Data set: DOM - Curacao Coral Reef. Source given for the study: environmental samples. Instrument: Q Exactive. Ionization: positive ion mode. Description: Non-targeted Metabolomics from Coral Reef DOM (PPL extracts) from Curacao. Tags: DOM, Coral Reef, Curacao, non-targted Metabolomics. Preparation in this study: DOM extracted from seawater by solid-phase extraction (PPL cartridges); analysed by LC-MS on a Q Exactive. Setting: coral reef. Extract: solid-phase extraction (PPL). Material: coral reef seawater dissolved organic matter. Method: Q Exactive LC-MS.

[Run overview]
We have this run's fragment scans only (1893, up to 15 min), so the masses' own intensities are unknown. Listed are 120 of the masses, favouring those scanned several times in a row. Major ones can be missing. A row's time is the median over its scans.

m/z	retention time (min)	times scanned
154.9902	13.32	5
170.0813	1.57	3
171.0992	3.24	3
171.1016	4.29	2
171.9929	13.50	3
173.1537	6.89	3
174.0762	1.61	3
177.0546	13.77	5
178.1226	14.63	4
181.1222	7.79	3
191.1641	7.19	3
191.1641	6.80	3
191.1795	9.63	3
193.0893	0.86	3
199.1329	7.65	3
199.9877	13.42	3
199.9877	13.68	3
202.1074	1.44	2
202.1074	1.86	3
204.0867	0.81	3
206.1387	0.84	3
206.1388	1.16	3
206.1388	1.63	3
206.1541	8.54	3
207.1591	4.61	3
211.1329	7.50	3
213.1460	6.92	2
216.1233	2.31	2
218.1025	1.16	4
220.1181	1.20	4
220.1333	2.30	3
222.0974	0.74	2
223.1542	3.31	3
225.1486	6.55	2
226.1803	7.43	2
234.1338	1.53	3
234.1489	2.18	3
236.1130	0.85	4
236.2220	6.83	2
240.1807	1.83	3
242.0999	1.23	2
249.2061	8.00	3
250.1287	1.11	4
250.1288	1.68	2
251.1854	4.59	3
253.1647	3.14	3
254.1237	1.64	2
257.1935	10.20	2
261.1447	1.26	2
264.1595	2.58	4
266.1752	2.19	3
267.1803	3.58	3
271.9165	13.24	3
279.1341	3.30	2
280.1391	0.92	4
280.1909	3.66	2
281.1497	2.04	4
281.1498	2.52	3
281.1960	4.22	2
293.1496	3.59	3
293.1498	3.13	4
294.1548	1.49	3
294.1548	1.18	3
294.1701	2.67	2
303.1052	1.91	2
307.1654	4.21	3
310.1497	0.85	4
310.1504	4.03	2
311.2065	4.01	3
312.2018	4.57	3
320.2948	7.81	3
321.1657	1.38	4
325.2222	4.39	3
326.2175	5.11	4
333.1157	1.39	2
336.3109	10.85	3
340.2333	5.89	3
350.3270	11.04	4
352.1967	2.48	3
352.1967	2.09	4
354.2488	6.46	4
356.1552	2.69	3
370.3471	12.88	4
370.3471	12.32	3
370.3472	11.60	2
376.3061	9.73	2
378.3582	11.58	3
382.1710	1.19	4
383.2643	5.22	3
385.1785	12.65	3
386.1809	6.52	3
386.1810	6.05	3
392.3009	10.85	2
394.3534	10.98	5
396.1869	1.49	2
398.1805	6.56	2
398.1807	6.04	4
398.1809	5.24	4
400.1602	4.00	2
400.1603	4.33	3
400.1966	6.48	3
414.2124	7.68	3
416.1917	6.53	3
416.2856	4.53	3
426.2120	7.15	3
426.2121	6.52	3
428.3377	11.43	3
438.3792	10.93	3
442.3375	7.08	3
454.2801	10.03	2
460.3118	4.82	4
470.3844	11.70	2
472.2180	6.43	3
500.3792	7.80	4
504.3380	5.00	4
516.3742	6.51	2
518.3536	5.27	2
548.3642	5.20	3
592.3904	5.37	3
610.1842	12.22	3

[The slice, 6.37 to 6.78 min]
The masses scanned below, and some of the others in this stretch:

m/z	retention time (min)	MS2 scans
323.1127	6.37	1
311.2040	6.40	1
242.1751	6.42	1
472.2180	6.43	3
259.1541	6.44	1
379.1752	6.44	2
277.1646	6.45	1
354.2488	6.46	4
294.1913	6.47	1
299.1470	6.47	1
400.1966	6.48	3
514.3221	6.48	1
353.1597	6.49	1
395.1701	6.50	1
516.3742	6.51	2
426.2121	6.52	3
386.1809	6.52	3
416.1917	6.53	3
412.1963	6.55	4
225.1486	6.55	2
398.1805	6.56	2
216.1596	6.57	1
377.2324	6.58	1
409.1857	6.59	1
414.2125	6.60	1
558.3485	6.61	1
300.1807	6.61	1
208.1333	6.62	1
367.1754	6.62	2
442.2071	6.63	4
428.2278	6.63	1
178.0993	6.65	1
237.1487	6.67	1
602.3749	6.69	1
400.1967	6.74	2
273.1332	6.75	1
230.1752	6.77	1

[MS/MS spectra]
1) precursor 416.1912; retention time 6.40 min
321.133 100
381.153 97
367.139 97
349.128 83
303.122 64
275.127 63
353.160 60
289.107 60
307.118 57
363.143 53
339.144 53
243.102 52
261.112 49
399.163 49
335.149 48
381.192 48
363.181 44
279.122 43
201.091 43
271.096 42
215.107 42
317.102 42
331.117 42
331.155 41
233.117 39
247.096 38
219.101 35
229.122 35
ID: Ion formula C19H30NO9+; adduct and structure open.
Peaks:
m/z 201.091 C13H13O2+
m/z 215.107 C14H15O2+
m/z 219.101 C13H15O3+
m/z 233.117 C14H17O3+
m/z 271.096 C16H15O4+
m/z 275.127 C16H19O4+
m/z 279.122 C15H19O5+
m/z 289.107 C16H17O5+
m/z 303.122 C17H19O5+
m/z 307.118 C16H19O6+
m/z 317.102 C17H17O6+
m/z 321.133 C17H21O6+
m/z 331.117 C18H19O6+
m/z 335.149 C18H23O6+
m/z 339.144 C17H23O7+
m/z 349.128 C18H21O7+
m/z 353.160 C18H25O7+
m/z 363.143 C19H23O7+
m/z 367.139 C18H23O8+
m/z 381.153 C19H25O8+

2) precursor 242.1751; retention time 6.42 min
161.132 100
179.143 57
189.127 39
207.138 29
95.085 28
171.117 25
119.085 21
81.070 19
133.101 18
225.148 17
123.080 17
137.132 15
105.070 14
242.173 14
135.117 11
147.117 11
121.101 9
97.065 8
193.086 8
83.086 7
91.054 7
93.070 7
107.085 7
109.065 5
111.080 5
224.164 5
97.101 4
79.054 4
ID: Ion formula C13H24NO3+; adduct and structure open.
Peaks:
m/z 79.054 C6H7+
m/z 81.070 C6H9+
m/z 83.086 C6H11+
m/z 91.054 C7H7+
m/z 93.070 C7H9+
m/z 95.085 C7H11+
m/z 97.065 C6H9O+
m/z 97.101 C7H13+
m/z 105.070 C8H9+
m/z 107.085 C8H11+
m/z 109.065 C7H9O+
m/z 111.080 C7H11O+
m/z 119.085 C9H11+
m/z 121.101 C9H13+
m/z 123.080 C8H11O+
m/z 133.101 C10H13+
m/z 135.117 C10H15+
m/z 137.132 C10H17+
m/z 147.117 C11H15+
m/z 161.132 C12H17+
m/z 171.117 C13H15+
m/z 179.143 C12H19O+
m/z 189.127 C13H17O+
m/z 207.138 C13H19O2+
m/z 224.164 C13H22NO2+
m/z 225.148 C13H21O3+
m/z 242.173 C13H24NO3+ (precursor)

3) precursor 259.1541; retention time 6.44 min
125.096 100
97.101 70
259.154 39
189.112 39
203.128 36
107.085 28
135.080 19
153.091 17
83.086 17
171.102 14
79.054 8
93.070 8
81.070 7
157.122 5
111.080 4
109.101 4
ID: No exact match. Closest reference: Azelaic acid, O=C(O)CCCCCCCC(=O)O ([M+H]+ 189.1121), shifted by +70.0419 (+C4H6O). (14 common, 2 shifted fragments) That gives C13H22O5 ([M+H]+). The formula is firmer than the structure.
Peaks:
m/z 79.054 C6H7+
m/z 81.070 C6H9+
m/z 83.086 C6H11+
m/z 93.070 C7H9+
m/z 97.101 C7H13+
m/z 107.085 C8H11+
m/z 109.101 C8H13+
m/z 111.080 C7H11O+
m/z 125.096 C8H13O+
m/z 135.080 C9H11O+
m/z 153.091 C9H13O2+
m/z 171.102 C9H15O3+
m/z 189.112 C9H17O4+
m/z 259.154 C13H23O5+ (precursor)

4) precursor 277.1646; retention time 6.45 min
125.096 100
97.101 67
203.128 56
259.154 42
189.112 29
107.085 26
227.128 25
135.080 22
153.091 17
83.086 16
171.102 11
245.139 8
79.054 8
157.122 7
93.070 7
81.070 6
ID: C13H25O6+; most likely C13H24O6 as [M+H]+. No structure assigned.
Structure candidates for C13H24O6 [M+H]+, most likely first:
14% 9-O-(2,3-dihydroxypropyl) 1-O-methyl nonanedioate, COC(=O)CCCCCCCC(=O)OCC(O)CO (in silico)
86% none of these
Peaks:
m/z 79.054 C6H7+
m/z 81.070 C6H9+
m/z 83.086 C6H11+
m/z 93.070 C7H9+
m/z 97.101 C7H13+
m/z 107.085 C8H11+
m/z 125.096 C8H13O+
m/z 135.080 C9H11O+
m/z 157.122 C9H17O2+
m/z 171.102 C9H15O3+
m/z 189.112 C9H17O4+
m/z 203.128 C10H19O4+
m/z 227.128 C12H19O4+
m/z 245.139 C12H21O5+
m/z 259.154 C13H23O5+

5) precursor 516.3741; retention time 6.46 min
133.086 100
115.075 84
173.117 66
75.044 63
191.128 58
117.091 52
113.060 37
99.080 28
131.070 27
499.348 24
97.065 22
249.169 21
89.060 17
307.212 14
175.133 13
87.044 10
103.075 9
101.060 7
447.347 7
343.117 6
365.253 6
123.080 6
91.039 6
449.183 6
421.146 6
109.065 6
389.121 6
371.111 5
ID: C24H54NO10+; most likely C24H50O10 as [M+NH4]+. No structure assigned.
Peaks:
m/z 75.044 C3H7O2+
m/z 87.044 C4H7O2+
m/z 89.060 C4H9O2+
m/z 91.039 C3H7O3+
m/z 97.065 C6H9O+
m/z 99.080 C6H11O+
m/z 101.060 C5H9O2+
m/z 103.075 C5H11O2+
m/z 109.065 C7H9O+
m/z 113.060 C6H9O2+
m/z 115.075 C6H11O2+
m/z 117.091 C6H13O2+
m/z 123.080 C8H11O+
m/z 131.070 C6H11O3+
m/z 133.086 C6H13O3+
m/z 173.117 C9H17O3+
m/z 175.133 C9H19O3+
m/z 191.128 C9H19O4+
m/z 249.169 C12H25O5+
m/z 499.348 C24H51O10+

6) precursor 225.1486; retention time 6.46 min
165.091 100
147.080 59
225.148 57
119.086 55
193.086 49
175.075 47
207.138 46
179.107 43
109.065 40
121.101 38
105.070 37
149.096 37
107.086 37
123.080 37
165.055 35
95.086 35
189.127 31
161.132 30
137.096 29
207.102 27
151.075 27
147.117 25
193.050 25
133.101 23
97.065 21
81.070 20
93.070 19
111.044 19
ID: Ion formula C13H21O3+; adduct and structure open.
Peaks:
m/z 81.070 C6H9+
m/z 93.070 C7H9+
m/z 95.086 C7H11+
m/z 97.065 C6H9O+
m/z 105.070 C8H9+
m/z 107.086 C8H11+
m/z 109.065 C7H9O+
m/z 111.044 C6H7O2+
m/z 119.086 C9H11+
m/z 121.101 C9H13+
m/z 123.080 C8H11O+
m/z 133.101 C10H13+
m/z 137.096 C9H13O+
m/z 147.080 C10H11O+
m/z 147.117 C11H15+
m/z 149.096 C10H13O+
m/z 151.075 C9H11O2+
m/z 161.132 C12H17+
m/z 165.091 C10H13O2+
m/z 179.107 C11H15O2+
m/z 189.127 C13H17O+
m/z 207.138 C13H19O2+
m/z 225.148 C13H21O3+ (precursor)

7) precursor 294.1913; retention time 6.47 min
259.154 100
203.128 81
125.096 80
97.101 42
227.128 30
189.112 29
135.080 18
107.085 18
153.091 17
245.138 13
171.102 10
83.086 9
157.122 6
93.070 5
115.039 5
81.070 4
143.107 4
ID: Elutes with scan 4, and together they fit one molecule, C13H24O6, as [M+H]+ there and [M+NH4]+ here. So this ion is probably C13H28NO6+.
Structure candidates for C13H24O6 [M+NH4]+, most likely first:
9% 9-O-(2,3-dihydroxypropyl) 1-O-methyl nonanedioate, COC(=O)CCCCCCCC(=O)OCC(O)CO (in silico)
3% COC(=O)CCCCCCCC(=O)OC(CO)CO (in silico)
88% none of these
Peaks:
m/z 81.070 C6H9+
m/z 83.086 C6H11+
m/z 93.070 C7H9+
m/z 97.101 C7H13+
m/z 107.085 C8H11+
m/z 115.039 C5H7O3+
m/z 125.096 C8H13O+
m/z 135.080 C9H11O+
m/z 143.107 C8H15O2+
m/z 153.091 C9H13O2+
m/z 157.122 C9H17O2+
m/z 189.112 C9H17O4+
m/z 203.128 C10H19O4+
m/z 227.128 C12H19O4+
m/z 245.138 C12H21O5+
m/z 259.154 C13H23O5+

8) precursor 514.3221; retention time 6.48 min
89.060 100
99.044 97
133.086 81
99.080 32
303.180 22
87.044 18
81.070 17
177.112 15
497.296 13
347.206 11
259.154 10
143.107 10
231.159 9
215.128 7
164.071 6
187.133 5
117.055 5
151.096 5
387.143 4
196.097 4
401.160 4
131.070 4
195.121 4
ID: C23H48NO11+; most likely C23H44O11 as [M+NH4]+. No structure assigned.
Peaks:
m/z 81.070 C6H9+
m/z 87.044 C4H7O2+
m/z 89.060 C4H9O2+
m/z 99.044 C5H7O2+
m/z 99.080 C6H11O+
m/z 117.055 C5H9O3+
m/z 131.070 C6H11O3+
m/z 133.086 C6H13O3+
m/z 143.107 C8H15O2+
m/z 151.096 C6H15O4+
m/z 164.071 C9H10NO2+
m/z 177.112 C8H17O4+
m/z 187.133 C10H19O3+
m/z 196.097 C10H14NO3+
m/z 215.128 C11H19O4+
m/z 231.159 C12H23O4+
m/z 259.154 C13H23O5+
m/z 497.296 C23H45O11+

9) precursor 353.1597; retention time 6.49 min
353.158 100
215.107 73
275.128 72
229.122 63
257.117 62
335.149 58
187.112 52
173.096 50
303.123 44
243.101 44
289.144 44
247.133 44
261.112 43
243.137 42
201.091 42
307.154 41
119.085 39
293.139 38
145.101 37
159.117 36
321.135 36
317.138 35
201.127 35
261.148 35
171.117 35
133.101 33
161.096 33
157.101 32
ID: Ion formula C18H25O7+; adduct and structure open.
Peaks:
m/z 119.085 C9H11+
m/z 133.101 C10H13+
m/z 145.101 C11H13+
m/z 157.101 C12H13+
m/z 159.117 C12H15+
m/z 161.096 C11H13O+
m/z 171.117 C13H15+
m/z 173.096 C12H13O+
m/z 187.112 C13H15O+
m/z 201.091 C13H13O2+
m/z 201.127 C14H17O+
m/z 215.107 C14H15O2+
m/z 229.122 C15H17O2+
m/z 243.101 C15H15O3+
m/z 243.137 C16H19O2+
m/z 247.133 C15H19O3+
m/z 257.117 C16H17O3+
m/z 261.112 C15H17O4+
m/z 261.148 C16H21O3+
m/z 275.128 C16H19O4+
m/z 289.144 C17H21O4+
m/z 293.139 C16H21O5+
m/z 303.123 C17H19O5+
m/z 307.154 C17H23O5+
m/z 317.138 C18H21O5+
m/z 335.149 C18H23O6+
m/z 353.158 C18H25O7+ (precursor)

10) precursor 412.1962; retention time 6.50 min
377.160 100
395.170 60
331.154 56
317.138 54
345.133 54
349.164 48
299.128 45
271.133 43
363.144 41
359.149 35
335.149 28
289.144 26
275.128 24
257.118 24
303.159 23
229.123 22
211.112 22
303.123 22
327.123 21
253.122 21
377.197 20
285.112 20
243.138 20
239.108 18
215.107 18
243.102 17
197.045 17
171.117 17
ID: C20H30NO8+; most likely C20H26O8 as [M+NH4]+. No structure assigned.
Peaks:
m/z 171.117 C13H15+
m/z 197.045 C9H9O5+
m/z 211.112 C15H15O+
m/z 215.107 C14H15O2+
m/z 229.123 C15H17O2+
m/z 243.138 C16H19O2+
m/z 253.122 C17H17O2+
m/z 271.133 C17H19O3+
m/z 275.128 C16H19O4+
m/z 285.112 C17H17O4+
m/z 289.144 C17H21O4+
m/z 299.128 C18H19O4+
m/z 303.123 C17H19O5+
m/z 303.159 C18H23O4+
m/z 317.138 C18H21O5+
m/z 327.123 C19H19O5+
m/z 331.154 C19H23O5+
m/z 335.149 C18H23O6+
m/z 345.133 C19H21O6+
m/z 349.164 C19H25O6+
m/z 359.149 C20H23O6+
m/z 363.144 C19H23O7+
m/z 377.160 C20H25O7+
m/z 395.170 C20H27O8+

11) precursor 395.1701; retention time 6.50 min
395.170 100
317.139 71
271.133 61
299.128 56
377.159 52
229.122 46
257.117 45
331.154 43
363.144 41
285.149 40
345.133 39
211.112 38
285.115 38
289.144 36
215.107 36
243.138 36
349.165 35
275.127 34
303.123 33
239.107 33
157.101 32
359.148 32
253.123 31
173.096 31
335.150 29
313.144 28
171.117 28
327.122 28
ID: Ion formula C20H27O8+; adduct and structure open.
Peaks:
m/z 157.101 C12H13+
m/z 171.117 C13H15+
m/z 173.096 C12H13O+
m/z 211.112 C15H15O+
m/z 215.107 C14H15O2+
m/z 229.122 C15H17O2+
m/z 243.138 C16H19O2+
m/z 253.123 C17H17O2+
m/z 257.117 C16H17O3+
m/z 271.133 C17H19O3+
m/z 275.127 C16H19O4+
m/z 285.149 C18H21O3+
m/z 289.144 C17H21O4+
m/z 299.128 C18H19O4+
m/z 303.123 C17H19O5+
m/z 313.144 C19H21O4+
m/z 317.139 C18H21O5+
m/z 327.122 C19H19O5+
m/z 331.154 C19H23O5+
m/z 345.133 C19H21O6+
m/z 349.165 C19H25O6+
m/z 359.148 C20H23O6+
m/z 363.144 C19H23O7+
m/z 377.159 C20H25O7+
m/z 395.170 C20H27O8+ (precursor)

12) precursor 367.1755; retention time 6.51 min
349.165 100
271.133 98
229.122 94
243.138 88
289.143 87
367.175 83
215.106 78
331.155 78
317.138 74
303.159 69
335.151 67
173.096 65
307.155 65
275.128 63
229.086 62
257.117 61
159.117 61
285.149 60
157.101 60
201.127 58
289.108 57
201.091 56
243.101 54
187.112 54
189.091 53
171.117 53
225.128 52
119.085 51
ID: C19H27O7+; most likely C19H26O7 as [M+H]+. No structure assigned.
Peaks:
m/z 119.085 C9H11+
m/z 157.101 C12H13+
m/z 159.117 C12H15+
m/z 171.117 C13H15+
m/z 173.096 C12H13O+
m/z 187.112 C13H15O+
m/z 189.091 C12H13O2+
m/z 201.091 C13H13O2+
m/z 201.127 C14H17O+
m/z 215.106 C14H15O2+
m/z 225.128 C16H17O+
m/z 229.122 C15H17O2+
m/z 243.138 C16H19O2+
m/z 257.117 C16H17O3+
m/z 271.133 C17H19O3+
m/z 275.128 C16H19O4+
m/z 285.149 C18H21O3+
m/z 289.108 C16H17O5+
m/z 289.143 C17H21O4+
m/z 303.159 C18H23O4+
m/z 317.138 C18H21O5+
m/z 331.155 C19H23O5+
m/z 349.165 C19H25O6+
m/z 367.175 C19H27O7+ (precursor)

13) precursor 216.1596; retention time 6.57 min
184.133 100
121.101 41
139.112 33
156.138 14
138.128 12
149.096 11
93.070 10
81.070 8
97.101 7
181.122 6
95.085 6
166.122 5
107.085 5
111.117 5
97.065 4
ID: C11H22NO3+; most likely C11H21NO3 as [M+H]+. No structure assigned.
Peaks:
m/z 81.070 C6H9+
m/z 93.070 C7H9+
m/z 95.085 C7H11+
m/z 97.065 C6H9O+
m/z 97.101 C7H13+
m/z 107.085 C8H11+
m/z 111.117 C8H15+
m/z 121.101 C9H13+
m/z 138.128 C9H16N+
m/z 139.112 C9H15O+
m/z 149.096 C10H13O+
m/z 156.138 C9H18NO+
m/z 166.122 C10H16NO+
m/z 181.122 C11H17O2+
m/z 184.133 C10H18NO2+

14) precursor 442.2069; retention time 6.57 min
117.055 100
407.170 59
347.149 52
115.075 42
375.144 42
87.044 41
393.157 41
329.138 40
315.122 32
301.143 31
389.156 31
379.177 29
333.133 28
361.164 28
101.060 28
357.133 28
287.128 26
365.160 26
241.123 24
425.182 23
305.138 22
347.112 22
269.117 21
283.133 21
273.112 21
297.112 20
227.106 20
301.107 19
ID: C21H32NO9+; most likely C21H28O9 as [M+NH4]+. No structure assigned.
Peaks:
m/z 87.044 C4H7O2+
m/z 101.060 C5H9O2+
m/z 115.075 C6H11O2+
m/z 117.055 C5H9O3+
m/z 227.106 C15H15O2+
m/z 283.133 C18H19O3+
m/z 297.112 C18H17O4+
m/z 301.143 C18H21O4+
m/z 305.138 C17H21O5+
m/z 315.122 C18H19O5+
m/z 329.138 C19H21O5+
m/z 333.133 C18H21O6+
m/z 347.112 C18H19O7+
m/z 347.149 C19H23O6+
m/z 357.133 C20H21O6+
m/z 361.164 C20H25O6+
m/z 365.160 C19H25O7+
m/z 375.144 C20H23O7+
m/z 407.170 C21H27O8+

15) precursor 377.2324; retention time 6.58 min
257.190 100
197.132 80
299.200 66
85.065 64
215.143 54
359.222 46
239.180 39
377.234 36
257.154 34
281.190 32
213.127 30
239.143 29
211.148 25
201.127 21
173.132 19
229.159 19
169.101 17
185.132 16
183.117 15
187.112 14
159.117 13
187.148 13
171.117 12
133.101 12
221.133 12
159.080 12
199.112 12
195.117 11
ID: Ion formula C22H33O5+; adduct and structure open.
Peaks:
m/z 85.065 C5H9O+
m/z 133.101 C10H13+
m/z 159.080 C11H11O+
m/z 159.117 C12H15+
m/z 169.101 C13H13+
m/z 171.117 C13H15+
m/z 173.132 C13H17+
m/z 183.117 C14H15+
m/z 185.132 C14H17+
m/z 187.112 C13H15O+
m/z 187.148 C14H19+
m/z 195.117 C15H15+
m/z 197.132 C15H17+
m/z 199.112 C14H15O+
m/z 201.127 C14H17O+
m/z 211.148 C16H19+
m/z 213.127 C15H17O+
m/z 215.143 C15H19O+
m/z 229.159 C16H21O+
m/z 239.180 C18H23+
m/z 257.154 C17H21O2+
m/z 257.190 C18H25O+
m/z 281.190 C20H25O+
m/z 299.200 C20H27O2+
m/z 359.222 C22H31O4+
m/z 377.234 C22H33O5+ (precursor)

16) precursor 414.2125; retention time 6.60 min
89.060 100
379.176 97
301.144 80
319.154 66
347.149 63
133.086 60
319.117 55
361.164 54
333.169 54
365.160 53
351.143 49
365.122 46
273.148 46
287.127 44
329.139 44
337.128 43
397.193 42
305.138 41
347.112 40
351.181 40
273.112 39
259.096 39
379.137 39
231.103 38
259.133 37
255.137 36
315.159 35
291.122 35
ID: C20H32NO8+; most likely C20H28O8 as [M+NH4]+. No structure assigned.
Peaks:
m/z 89.060 C4H9O2+
m/z 133.086 C6H13O3+
m/z 255.137 C17H19O2+
m/z 273.148 C17H21O3+
m/z 287.127 C17H19O4+
m/z 301.144 C18H21O4+
m/z 305.138 C17H21O5+
m/z 315.159 C19H23O4+
m/z 319.117 C17H19O6+
m/z 319.154 C18H23O5+
m/z 329.139 C19H21O5+
m/z 333.169 C19H25O5+
m/z 337.128 C17H21O7+
m/z 347.149 C19H23O6+
m/z 351.143 C18H23O7+
m/z 351.181 C19H27O6+
m/z 361.164 C20H25O6+
m/z 365.160 C19H25O7+
m/z 379.176 C20H27O7+

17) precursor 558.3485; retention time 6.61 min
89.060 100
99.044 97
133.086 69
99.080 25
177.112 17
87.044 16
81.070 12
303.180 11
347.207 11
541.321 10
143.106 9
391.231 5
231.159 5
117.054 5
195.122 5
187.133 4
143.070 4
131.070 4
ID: C25H52NO12+; most likely C25H48O12 as [M+NH4]+. No structure assigned.
Peaks:
m/z 81.070 C6H9+
m/z 87.044 C4H7O2+
m/z 89.060 C4H9O2+
m/z 99.044 C5H7O2+
m/z 99.080 C6H11O+
m/z 117.054 C5H9O3+
m/z 131.070 C6H11O3+
m/z 133.086 C6H13O3+
m/z 143.070 C7H11O3+
m/z 143.106 C8H15O2+
m/z 177.112 C8H17O4+
m/z 187.133 C10H19O3+
m/z 195.122 C8H19O5+
m/z 231.159 C12H23O4+
m/z 303.180 C15H27O6+
m/z 541.321 C25H49O12+

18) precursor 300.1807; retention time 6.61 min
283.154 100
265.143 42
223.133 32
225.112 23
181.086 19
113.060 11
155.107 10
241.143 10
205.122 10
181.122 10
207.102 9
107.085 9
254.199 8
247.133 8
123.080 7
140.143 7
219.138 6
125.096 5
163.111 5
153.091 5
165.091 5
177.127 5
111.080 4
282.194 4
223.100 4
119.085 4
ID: Ion formula C15H26NO5+; adduct and structure open.
Peaks:
m/z 107.085 C8H11+
m/z 111.080 C7H11O+
m/z 113.060 C6H9O2+
m/z 119.085 C9H11+
m/z 123.080 C8H11O+
m/z 125.096 C8H13O+
m/z 153.091 C9H13O2+
m/z 155.107 C9H15O2+
m/z 163.111 C11H15O+
m/z 165.091 C10H13O2+
m/z 177.127 C12H17O+
m/z 181.086 C10H13O3+
m/z 181.122 C11H17O2+
m/z 205.122 C13H17O2+
m/z 207.102 C12H15O3+
m/z 219.138 C14H19O2+
m/z 223.133 C13H19O3+
m/z 225.112 C12H17O4+
m/z 241.143 C13H21O4+
m/z 247.133 C15H19O3+
m/z 265.143 C15H21O4+
m/z 283.154 C15H23O5+

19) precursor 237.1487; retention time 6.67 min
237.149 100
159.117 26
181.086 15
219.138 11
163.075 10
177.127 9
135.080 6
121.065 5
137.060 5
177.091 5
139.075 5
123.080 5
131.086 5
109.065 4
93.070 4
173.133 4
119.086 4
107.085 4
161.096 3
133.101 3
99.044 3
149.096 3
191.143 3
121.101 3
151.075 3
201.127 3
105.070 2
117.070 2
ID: C14H21O3+; most likely C14H20O3 as [M+H]+. No structure assigned.
Peaks:
m/z 93.070 C7H9+
m/z 99.044 C5H7O2+
m/z 105.070 C8H9+
m/z 107.085 C8H11+
m/z 109.065 C7H9O+
m/z 117.070 C9H9+
m/z 119.086 C9H11+
m/z 121.065 C8H9O+
m/z 121.101 C9H13+
m/z 123.080 C8H11O+
m/z 131.086 C10H11+
m/z 133.101 C10H13+
m/z 135.080 C9H11O+
m/z 137.060 C8H9O2+
m/z 139.075 C8H11O2+
m/z 149.096 C10H13O+
m/z 151.075 C9H11O2+
m/z 159.117 C12H15+
m/z 161.096 C11H13O+
m/z 163.075 C10H11O2+
m/z 173.133 C13H17+
m/z 177.091 C11H13O2+
m/z 177.127 C12H17O+
m/z 181.086 C10H13O3+
m/z 191.143 C13H19O+
m/z 201.127 C14H17O+
m/z 219.138 C14H19O2+
m/z 237.149 C14H21O3+ (precursor)

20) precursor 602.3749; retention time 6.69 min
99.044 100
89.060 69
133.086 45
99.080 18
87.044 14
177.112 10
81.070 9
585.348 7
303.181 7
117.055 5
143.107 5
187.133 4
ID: C27H56NO13+; most likely C27H52O13 as [M+NH4]+. No structure assigned.
Peaks:
m/z 81.070 C6H9+
m/z 87.044 C4H7O2+
m/z 89.060 C4H9O2+
m/z 99.044 C5H7O2+
m/z 99.080 C6H11O+
m/z 117.055 C5H9O3+
m/z 133.086 C6H13O3+
m/z 143.107 C8H15O2+
m/z 177.112 C8H17O4+
m/z 187.133 C10H19O3+
m/z 303.181 C15H27O6+
m/z 585.348 C27H53O13+

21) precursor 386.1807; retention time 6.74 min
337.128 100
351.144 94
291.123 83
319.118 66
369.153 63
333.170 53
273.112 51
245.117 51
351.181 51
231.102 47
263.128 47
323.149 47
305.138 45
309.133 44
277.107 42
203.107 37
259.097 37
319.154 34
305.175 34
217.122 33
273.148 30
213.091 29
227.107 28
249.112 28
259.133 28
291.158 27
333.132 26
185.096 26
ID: C18H28NO8+; most likely C18H24O8 as [M+NH4]+. No structure assigned.
Peaks:
m/z 185.096 C13H13O+
m/z 203.107 C13H15O2+
m/z 217.122 C14H17O2+
m/z 227.107 C15H15O2+
m/z 245.117 C15H17O3+
m/z 249.112 C14H17O4+
m/z 259.097 C15H15O4+
m/z 259.133 C16H19O3+
m/z 263.128 C15H19O4+
m/z 273.112 C16H17O4+
m/z 273.148 C17H21O3+
m/z 277.107 C15H17O5+
m/z 291.123 C16H19O5+
m/z 291.158 C17H23O4+
m/z 305.138 C17H21O5+
m/z 309.133 C16H21O6+
m/z 319.118 C17H19O6+
m/z 323.149 C17H23O6+
m/z 333.132 C18H21O6+
m/z 337.128 C17H21O7+
m/z 351.144 C18H23O7+

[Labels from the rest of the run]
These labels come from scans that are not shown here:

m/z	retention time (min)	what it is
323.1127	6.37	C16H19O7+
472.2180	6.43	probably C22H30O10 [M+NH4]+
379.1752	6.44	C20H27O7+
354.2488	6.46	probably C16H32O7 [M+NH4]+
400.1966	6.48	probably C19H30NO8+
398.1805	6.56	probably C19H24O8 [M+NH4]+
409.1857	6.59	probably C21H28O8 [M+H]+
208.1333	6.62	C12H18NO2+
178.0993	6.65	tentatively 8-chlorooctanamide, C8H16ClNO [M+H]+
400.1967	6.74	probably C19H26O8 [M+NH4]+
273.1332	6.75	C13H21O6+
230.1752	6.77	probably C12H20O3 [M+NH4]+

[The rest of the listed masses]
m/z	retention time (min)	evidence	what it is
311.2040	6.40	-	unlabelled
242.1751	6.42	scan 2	C13H24NO3+
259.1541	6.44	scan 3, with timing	probably [M+H-H2O]+ of the molecule that gives 277.1646 (C13H24O6)
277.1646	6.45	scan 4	probably C13H24O6 [M+H]+
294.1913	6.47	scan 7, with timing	probably [M+NH4]+ of the molecule that gives 277.1646 (C13H24O6)
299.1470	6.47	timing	probably [M+Na]+ of the molecule that gives 277.1646 (C13H24O6)
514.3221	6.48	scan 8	probably C23H44O11 [M+NH4]+
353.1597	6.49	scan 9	C18H25O7+
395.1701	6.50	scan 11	C20H27O8+
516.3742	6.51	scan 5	probably C24H50O10 [M+NH4]+
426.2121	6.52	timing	probably [M+NH4]+ of the molecule that gives 409.1857 (C21H28O8)
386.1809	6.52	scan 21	probably C18H24O8 [M+NH4]+
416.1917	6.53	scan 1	C19H30NO9+
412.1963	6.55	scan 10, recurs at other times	probably C20H26O8 [M+NH4]+ (perhaps background, or a peak's tail)
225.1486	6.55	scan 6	C13H21O3+
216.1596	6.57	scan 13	probably C11H21NO3 [M+H]+
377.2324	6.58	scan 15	C22H33O5+
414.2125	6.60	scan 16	probably C20H28O8 [M+NH4]+
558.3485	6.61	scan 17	probably C25H48O12 [M+NH4]+
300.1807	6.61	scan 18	C15H26NO5+
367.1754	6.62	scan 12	probably C19H26O7 [M+H]+
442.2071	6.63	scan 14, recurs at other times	probably C21H28O9 [M+NH4]+ (perhaps background, or a peak's tail)
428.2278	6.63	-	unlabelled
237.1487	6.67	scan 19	probably C14H20O3 [M+H]+
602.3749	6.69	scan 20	probably C27H52O13 [M+NH4]+

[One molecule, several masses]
- At 6.45 min, 4 masses probably come from one molecule, C13H24O6: 277.1646 [M+H]+, 299.1470 [M+Na]+, 294.1913 [M+NH4]+ and 259.1541 [M+H-H2O]+.
- At 6.59 min, 2 masses probably come from one molecule, C21H28O8: 409.1857 [M+H]+ and 426.2121 [M+NH4]+.